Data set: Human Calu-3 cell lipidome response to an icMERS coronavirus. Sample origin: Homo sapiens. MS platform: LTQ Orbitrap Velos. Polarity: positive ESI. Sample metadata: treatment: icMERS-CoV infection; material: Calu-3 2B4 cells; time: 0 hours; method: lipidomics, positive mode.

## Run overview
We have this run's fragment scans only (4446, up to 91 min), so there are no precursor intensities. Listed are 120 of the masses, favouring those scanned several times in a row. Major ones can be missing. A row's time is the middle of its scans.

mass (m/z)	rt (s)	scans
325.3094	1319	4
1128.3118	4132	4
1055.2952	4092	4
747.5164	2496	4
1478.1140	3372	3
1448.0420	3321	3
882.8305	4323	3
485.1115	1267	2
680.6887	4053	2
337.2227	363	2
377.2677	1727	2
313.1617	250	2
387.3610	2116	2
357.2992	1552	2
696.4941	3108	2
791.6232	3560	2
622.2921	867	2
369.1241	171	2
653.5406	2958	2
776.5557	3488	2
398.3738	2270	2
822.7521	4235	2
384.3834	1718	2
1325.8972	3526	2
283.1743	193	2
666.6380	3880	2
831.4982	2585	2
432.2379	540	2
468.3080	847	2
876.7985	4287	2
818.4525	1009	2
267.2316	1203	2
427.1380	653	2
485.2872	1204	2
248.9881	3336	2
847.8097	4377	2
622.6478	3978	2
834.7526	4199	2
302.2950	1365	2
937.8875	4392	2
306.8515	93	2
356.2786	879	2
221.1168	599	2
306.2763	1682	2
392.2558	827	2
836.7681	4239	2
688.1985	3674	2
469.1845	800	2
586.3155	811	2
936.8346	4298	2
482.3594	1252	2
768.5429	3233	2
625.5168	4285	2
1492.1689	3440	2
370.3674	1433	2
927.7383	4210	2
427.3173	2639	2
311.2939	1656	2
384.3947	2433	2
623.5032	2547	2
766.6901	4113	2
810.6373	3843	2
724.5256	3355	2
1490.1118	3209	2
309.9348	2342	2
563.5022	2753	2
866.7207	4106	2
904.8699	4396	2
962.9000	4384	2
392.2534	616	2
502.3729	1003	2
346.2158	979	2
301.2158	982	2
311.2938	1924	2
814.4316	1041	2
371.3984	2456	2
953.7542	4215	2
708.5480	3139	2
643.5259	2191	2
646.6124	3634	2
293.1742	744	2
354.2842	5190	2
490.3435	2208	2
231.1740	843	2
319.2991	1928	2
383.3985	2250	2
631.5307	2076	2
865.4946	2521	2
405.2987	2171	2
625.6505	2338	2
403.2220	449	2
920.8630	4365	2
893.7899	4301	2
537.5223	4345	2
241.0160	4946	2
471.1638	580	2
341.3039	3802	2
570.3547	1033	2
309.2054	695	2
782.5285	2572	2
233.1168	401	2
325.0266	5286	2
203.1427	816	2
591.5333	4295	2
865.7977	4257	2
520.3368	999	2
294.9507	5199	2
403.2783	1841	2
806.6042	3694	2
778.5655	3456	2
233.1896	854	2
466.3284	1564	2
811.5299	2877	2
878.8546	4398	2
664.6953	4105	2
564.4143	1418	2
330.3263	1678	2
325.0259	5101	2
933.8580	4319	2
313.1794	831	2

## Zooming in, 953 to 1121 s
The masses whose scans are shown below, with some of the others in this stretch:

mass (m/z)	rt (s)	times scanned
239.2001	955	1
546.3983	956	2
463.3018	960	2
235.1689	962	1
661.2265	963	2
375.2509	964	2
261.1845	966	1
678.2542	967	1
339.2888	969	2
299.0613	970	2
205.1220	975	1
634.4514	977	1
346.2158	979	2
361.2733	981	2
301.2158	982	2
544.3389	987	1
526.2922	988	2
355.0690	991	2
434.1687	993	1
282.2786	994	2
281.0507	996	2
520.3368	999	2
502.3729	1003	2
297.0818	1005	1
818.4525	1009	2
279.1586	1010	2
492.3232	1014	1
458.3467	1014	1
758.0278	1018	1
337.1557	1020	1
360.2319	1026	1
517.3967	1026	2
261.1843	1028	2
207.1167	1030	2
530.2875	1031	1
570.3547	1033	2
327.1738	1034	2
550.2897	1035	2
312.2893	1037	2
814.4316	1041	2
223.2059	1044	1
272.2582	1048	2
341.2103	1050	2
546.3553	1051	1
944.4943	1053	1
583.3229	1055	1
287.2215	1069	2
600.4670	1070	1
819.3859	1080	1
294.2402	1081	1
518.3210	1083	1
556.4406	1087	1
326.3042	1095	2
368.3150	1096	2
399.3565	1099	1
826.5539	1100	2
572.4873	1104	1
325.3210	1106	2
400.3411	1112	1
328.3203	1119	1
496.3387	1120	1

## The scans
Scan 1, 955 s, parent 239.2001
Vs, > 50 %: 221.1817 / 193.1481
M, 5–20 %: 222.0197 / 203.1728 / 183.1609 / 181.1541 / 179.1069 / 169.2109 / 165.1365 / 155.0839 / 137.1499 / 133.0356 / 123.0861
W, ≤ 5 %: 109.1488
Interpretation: Ion formula probably C15H27O2+. Some main peaks are unassigned, so the spectrum may be mixed.

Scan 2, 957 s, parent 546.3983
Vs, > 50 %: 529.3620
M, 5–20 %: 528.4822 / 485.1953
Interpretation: Composition C29H56NO8+; not identified further. This scan alone may not settle the call.

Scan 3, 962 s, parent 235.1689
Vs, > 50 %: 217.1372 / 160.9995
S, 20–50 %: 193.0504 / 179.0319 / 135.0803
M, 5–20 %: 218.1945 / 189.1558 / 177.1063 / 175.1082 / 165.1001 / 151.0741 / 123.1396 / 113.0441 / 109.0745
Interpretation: Composition C15H23O2+; not identified further. This scan alone may not settle the call. Some main peaks are unassigned, so the spectrum may be mixed.

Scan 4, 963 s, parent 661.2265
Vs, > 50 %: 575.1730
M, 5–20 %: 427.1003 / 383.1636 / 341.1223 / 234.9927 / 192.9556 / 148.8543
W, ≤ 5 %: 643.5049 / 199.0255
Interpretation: Ion formula probably C36H37O12+. This scan alone may not settle the call.

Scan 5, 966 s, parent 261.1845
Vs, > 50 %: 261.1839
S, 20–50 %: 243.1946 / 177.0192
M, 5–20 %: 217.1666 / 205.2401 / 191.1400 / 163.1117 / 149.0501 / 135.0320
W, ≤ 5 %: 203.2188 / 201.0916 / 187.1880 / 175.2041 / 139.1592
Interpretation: Ion formula probably C17H25O2+. This scan alone may not settle the call.

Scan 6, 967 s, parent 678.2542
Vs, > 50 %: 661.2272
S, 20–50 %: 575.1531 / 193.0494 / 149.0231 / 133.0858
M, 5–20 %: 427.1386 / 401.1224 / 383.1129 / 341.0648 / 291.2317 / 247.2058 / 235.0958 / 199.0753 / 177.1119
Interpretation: C36H40NO12+; most likely C36H36O12 as [M+NH4]+. No structure assigned.
Peak formulas, by exact mass: m/z 133.0858 C6H13O3+ | m/z 149.0231 C8H5O3+ | m/z 177.1119 C8H17O4+ | m/z 193.0494 C10H9O4+ | m/z 199.0753 C13H11O2+ | m/z 235.0958 C13H15O4+ | m/z 247.2058 C17H27O+ | m/z 291.2317 C19H31O2+ | m/z 341.0648 C18H13O7+ | m/z 383.1129 C21H19O7+ | m/z 401.1224 C21H21O8+ | m/z 427.1386 C23H23O8+ | m/z 575.1531 C31H27O11+ (C5H13NO lost) | m/z 661.2272 C36H37O12+ (NH3 lost)
Structure candidates for C36H36O12 [M+NH4]+, most likely first: 6% CC1(C)COC(=O)c2ccc(cc2)C(=O)OCCOC(=O)c2ccc(cc2)C(=O)OCC(C)(C)COC(=O)c2ccc(cc2)C(=O)OC1 (in silico) | 5% CC1(C)COC(=O)c2cccc(c2)C(=O)OCCOC(=O)c2cccc(c2)C(=O)OCC(C)(C)COC(=O)c2cccc(c2)C(=O)OC1 (in silico) | 89% none of these

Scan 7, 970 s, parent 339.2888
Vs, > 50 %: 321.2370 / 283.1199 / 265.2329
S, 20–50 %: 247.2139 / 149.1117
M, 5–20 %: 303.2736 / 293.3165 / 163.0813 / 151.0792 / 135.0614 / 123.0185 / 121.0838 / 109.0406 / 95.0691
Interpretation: Composition C21H39O3+; not identified further. This scan alone may not settle the call.

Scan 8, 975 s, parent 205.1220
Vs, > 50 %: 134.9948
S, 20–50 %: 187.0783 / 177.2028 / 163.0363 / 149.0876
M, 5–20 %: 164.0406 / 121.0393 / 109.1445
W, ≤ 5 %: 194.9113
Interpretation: Composition C13H17O2+; not identified further. This scan alone may not settle the call. Some main peaks are unassigned, so the spectrum may be mixed.

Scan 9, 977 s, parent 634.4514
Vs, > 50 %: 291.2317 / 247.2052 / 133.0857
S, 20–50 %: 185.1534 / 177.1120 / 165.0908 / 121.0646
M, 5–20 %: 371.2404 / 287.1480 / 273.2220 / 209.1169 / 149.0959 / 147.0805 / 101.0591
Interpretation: [M+NH4]+ of C33H60O10; best candidate, uncertain: Nonoxynol-9, CCCCCCCCCc1ccc(OCCOCCOCCOCCOCCOCCOCCOCCOCCO)cc1. Likely class: Phenol ethers.
Peak formulas, by exact mass: m/z 101.0591 C5H9O2+ | m/z 121.0646 C8H9O+ | m/z 133.0857 C6H13O3+ | m/z 147.0805 C10H11O+ | m/z 149.0959 C10H13O+ | m/z 165.0908 C10H13O2+ | m/z 177.1120 C8H17O4+ | m/z 185.1534 C11H21O2+ | m/z 209.1169 C12H17O3+ | m/z 247.2052 C17H27O+ | m/z 273.2220 C19H29O+ | m/z 287.1480 C14H23O6+ | m/z 291.2317 C19H31O2+
Structure candidates for C33H60O10 [M+NH4]+, most likely first: 65% Nonoxynol-9, CCCCCCCCCc1ccc(OCCOCCOCCOCCOCCOCCOCCOCCOCCO)cc1 | 6% CCC(C)CC(C)(CC)c1ccc(OCCOCCOCCOCCOCCOCCOCCOCCOCCO)cc1 | 5% CCC(C)CCC(CC)c1ccc(OCCOCCOCCOCCOCCOCCOCCOCCOCCO)cc1 | 4% CCCCCCC(C)(C)c1ccc(OCCOCCOCCOCCOCCOCCOCCOCCOCCO)cc1 | 20% none of these

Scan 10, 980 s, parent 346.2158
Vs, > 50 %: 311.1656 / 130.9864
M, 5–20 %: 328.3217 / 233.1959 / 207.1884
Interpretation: Ion formula probably C24H28NO+. This scan alone may not settle the call.

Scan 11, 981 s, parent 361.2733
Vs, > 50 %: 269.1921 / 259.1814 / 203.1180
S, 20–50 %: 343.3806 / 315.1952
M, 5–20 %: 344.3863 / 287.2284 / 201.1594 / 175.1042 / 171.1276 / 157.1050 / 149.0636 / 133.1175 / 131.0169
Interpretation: Composition C23H37O3+; not identified further. This scan alone may not settle the call. Some main peaks are unassigned, so the spectrum may be mixed.

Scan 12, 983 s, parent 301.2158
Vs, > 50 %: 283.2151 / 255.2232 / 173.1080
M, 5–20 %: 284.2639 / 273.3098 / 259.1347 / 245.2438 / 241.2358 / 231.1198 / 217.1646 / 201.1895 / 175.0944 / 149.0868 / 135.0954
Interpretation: Composition C20H29O2+; not identified further. This scan alone may not settle the call. Some main peaks are unassigned, so the spectrum may be mixed.

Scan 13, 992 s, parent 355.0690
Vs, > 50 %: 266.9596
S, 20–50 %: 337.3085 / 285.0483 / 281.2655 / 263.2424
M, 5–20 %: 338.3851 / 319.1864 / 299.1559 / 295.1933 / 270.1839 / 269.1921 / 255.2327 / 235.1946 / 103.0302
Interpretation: Likely siloxane background ion. This scan alone may not settle the call.

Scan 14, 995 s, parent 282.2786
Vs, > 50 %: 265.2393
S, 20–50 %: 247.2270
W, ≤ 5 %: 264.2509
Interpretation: Composition C18H36NO+; not identified further. This scan alone may not settle the call.

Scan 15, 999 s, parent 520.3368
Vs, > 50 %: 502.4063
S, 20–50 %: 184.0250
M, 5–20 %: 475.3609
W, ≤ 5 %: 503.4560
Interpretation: Composition C26H51NO7P+; not identified further. This scan alone may not settle the call. Some main peaks are unassigned, so the spectrum may be mixed.

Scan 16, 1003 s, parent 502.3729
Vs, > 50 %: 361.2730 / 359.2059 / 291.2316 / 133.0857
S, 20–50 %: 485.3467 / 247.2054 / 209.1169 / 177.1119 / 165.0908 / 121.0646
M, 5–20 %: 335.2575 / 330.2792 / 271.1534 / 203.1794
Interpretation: Composition C27H52NO7+; not identified further.
Peak formulas, by exact mass: m/z 121.0646 C8H9O+ | m/z 165.0908 C10H13O2+ | m/z 203.1794 C15H23+ | m/z 209.1169 C12H17O3+ | m/z 247.2054 C17H27O+ | m/z 271.1534 C14H23O5+ | m/z 359.2059 C18H31O7+ (C9H21N lost) | m/z 485.3467 C27H49O7+ (NH3 lost)

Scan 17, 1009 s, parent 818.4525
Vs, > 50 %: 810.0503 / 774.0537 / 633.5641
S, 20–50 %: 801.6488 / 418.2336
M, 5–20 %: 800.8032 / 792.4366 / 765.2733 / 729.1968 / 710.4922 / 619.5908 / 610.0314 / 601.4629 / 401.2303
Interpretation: Ion formula probably C40H68NO16+. This scan alone may not settle the call. Some main peaks are unassigned, so the spectrum may be mixed.

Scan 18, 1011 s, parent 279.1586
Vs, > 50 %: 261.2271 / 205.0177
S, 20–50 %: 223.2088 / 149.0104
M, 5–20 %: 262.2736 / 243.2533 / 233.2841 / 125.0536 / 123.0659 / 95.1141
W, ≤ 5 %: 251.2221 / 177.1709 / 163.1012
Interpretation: Composition C16H23O4+; not identified further. This scan alone may not settle the call. Some main peaks are unassigned, so the spectrum may be mixed.

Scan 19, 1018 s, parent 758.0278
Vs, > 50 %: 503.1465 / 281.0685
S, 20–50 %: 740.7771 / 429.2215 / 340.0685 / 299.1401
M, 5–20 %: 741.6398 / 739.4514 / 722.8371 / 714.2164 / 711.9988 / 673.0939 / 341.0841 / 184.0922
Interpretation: Likely siloxane background ion. This scan alone may not settle the call.

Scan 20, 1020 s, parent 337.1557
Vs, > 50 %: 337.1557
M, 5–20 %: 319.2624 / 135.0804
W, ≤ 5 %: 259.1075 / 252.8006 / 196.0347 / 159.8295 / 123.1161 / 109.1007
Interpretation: Low-mass fragments fit 135.0804 C9H11O+, 123.1161 C9H15+, 109.1007 C8H13+. No formula scored well. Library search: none.

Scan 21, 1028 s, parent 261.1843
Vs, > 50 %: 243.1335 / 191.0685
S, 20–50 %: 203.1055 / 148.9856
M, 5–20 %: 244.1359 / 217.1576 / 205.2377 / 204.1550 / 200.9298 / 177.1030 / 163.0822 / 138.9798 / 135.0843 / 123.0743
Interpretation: Composition C17H25O2+; not identified further. This scan alone may not settle the call. Some main peaks are unassigned, so the spectrum may be mixed.

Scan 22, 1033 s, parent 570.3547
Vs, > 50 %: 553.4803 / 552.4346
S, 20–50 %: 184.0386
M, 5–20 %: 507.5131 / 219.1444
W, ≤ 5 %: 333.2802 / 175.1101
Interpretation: Composition C30H53NO7P+; not identified further. This scan alone may not settle the call. Some main peaks are unassigned, so the spectrum may be mixed.

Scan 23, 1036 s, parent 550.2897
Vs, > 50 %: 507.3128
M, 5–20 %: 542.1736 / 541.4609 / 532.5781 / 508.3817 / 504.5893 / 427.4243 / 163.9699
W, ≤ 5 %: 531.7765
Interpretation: Composition C27H46NNaO7P+; not identified further. This scan alone may not settle the call.

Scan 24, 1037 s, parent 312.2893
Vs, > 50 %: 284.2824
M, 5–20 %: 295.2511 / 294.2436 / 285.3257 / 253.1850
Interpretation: Ion formula probably C19H38NO2+. Some main peaks are unassigned, so the spectrum may be mixed.

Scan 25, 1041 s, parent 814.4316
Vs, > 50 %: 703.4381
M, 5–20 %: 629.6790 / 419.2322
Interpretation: Composition C51H60NO8+; not identified further. Likely class: Benzene and substituted derivatives. This scan alone may not settle the call.

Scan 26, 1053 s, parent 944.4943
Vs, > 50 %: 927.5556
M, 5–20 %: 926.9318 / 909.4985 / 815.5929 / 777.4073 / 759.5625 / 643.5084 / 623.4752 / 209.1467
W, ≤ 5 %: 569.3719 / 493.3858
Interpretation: Ion formula probably C57H70NO11+. This scan alone may not settle the call. Some main peaks are unassigned, so the spectrum may be mixed.

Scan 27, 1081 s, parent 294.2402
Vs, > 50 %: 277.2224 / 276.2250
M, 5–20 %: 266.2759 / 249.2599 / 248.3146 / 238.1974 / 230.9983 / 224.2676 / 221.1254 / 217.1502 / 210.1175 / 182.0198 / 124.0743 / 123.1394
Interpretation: Ion formula probably C16H33NNaO2+. This ion alone may not settle the call. Some main peaks are unassigned, so the spectrum may be mixed.

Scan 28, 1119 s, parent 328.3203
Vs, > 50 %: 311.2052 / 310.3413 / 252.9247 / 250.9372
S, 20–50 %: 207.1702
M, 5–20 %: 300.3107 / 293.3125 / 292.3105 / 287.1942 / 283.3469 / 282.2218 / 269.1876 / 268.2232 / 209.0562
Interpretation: Ion formula probably C20H42NO2+. Some main peaks are unassigned, so the spectrum may be mixed.

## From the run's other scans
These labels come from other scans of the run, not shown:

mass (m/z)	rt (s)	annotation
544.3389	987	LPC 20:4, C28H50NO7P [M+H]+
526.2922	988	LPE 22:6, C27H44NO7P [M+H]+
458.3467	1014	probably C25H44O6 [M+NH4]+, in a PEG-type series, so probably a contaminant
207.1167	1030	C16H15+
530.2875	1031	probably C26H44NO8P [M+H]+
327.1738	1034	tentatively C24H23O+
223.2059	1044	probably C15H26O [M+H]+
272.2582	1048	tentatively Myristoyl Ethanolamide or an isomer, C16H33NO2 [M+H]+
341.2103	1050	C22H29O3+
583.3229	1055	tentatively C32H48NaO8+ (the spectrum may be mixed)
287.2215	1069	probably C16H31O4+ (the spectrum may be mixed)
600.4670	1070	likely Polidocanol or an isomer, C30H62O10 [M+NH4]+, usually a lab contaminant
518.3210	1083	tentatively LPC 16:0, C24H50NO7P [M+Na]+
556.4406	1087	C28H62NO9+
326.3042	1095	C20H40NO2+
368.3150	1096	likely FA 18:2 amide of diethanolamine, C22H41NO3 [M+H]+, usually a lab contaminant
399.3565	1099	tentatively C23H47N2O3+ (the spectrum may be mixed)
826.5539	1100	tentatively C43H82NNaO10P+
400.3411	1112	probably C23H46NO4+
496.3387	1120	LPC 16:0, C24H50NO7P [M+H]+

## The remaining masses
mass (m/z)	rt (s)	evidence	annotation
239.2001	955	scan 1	tentatively C15H27O2+ (the spectrum may be mixed)
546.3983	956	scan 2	probably C29H56NO8+, in a PEG-type series, so probably a contaminant
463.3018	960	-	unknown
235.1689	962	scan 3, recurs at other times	probably C15H23O2+ (the spectrum may be mixed) (perhaps background, or a peak's tail)
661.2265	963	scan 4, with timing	probably [M+H]+ of the molecule that gives 678.2542 (C36H36O12)
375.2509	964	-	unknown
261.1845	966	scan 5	tentatively C17H25O2+
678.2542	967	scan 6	probably C36H36O12 [M+NH4]+
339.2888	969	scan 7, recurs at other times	probably C21H39O3+ (perhaps background, or a peak's tail)
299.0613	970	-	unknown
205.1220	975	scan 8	probably C13H17O2+ (the spectrum may be mixed)
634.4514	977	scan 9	tentatively Nonoxynol-9, C33H60O10 [M+NH4]+, usually a lab contaminant
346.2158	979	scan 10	tentatively C24H28NO+
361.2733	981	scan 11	probably C23H37O3+ (the spectrum may be mixed)
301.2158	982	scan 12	probably C20H29O2+ (the spectrum may be mixed)
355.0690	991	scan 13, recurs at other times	probably a siloxane background ion (perhaps background, or a peak's tail)
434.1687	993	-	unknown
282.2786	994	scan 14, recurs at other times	probably C18H36NO+ (perhaps background, or a peak's tail)
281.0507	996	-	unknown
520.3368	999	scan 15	probably C26H51NO7P+ (the spectrum may be mixed)
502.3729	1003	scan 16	C27H52NO7+, in a PEG-type series, so probably a contaminant
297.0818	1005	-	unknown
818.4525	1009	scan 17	tentatively C40H68NO16+ (the spectrum may be mixed)
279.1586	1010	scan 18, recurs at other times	probably C16H23O4+ (the spectrum may be mixed) (perhaps background, or a peak's tail)
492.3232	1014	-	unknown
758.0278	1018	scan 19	probably a siloxane background ion
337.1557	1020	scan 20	unknown
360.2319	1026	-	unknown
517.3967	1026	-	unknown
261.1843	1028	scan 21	probably C17H25O2+ (the spectrum may be mixed)
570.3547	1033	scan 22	probably C30H53NO7P+ (the spectrum may be mixed)
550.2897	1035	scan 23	probably C27H46NNaO7P+
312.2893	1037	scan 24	tentatively C19H38NO2+ (the spectrum may be mixed)
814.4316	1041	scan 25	probably C51H60NO8+
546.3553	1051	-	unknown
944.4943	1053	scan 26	tentatively C57H70NO11+ (the spectrum may be mixed)
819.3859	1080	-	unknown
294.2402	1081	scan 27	tentatively C16H33NNaO2+ (the spectrum may be mixed)
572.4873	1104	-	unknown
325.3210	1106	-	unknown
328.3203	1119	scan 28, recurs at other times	tentatively C20H42NO2+ (the spectrum may be mixed) (perhaps background, or a peak's tail)

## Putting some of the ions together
- At 967 s, 2 masses probably come from one molecule, C36H36O12: 678.2542 [M+NH4]+ and 661.2265 [M+H]+.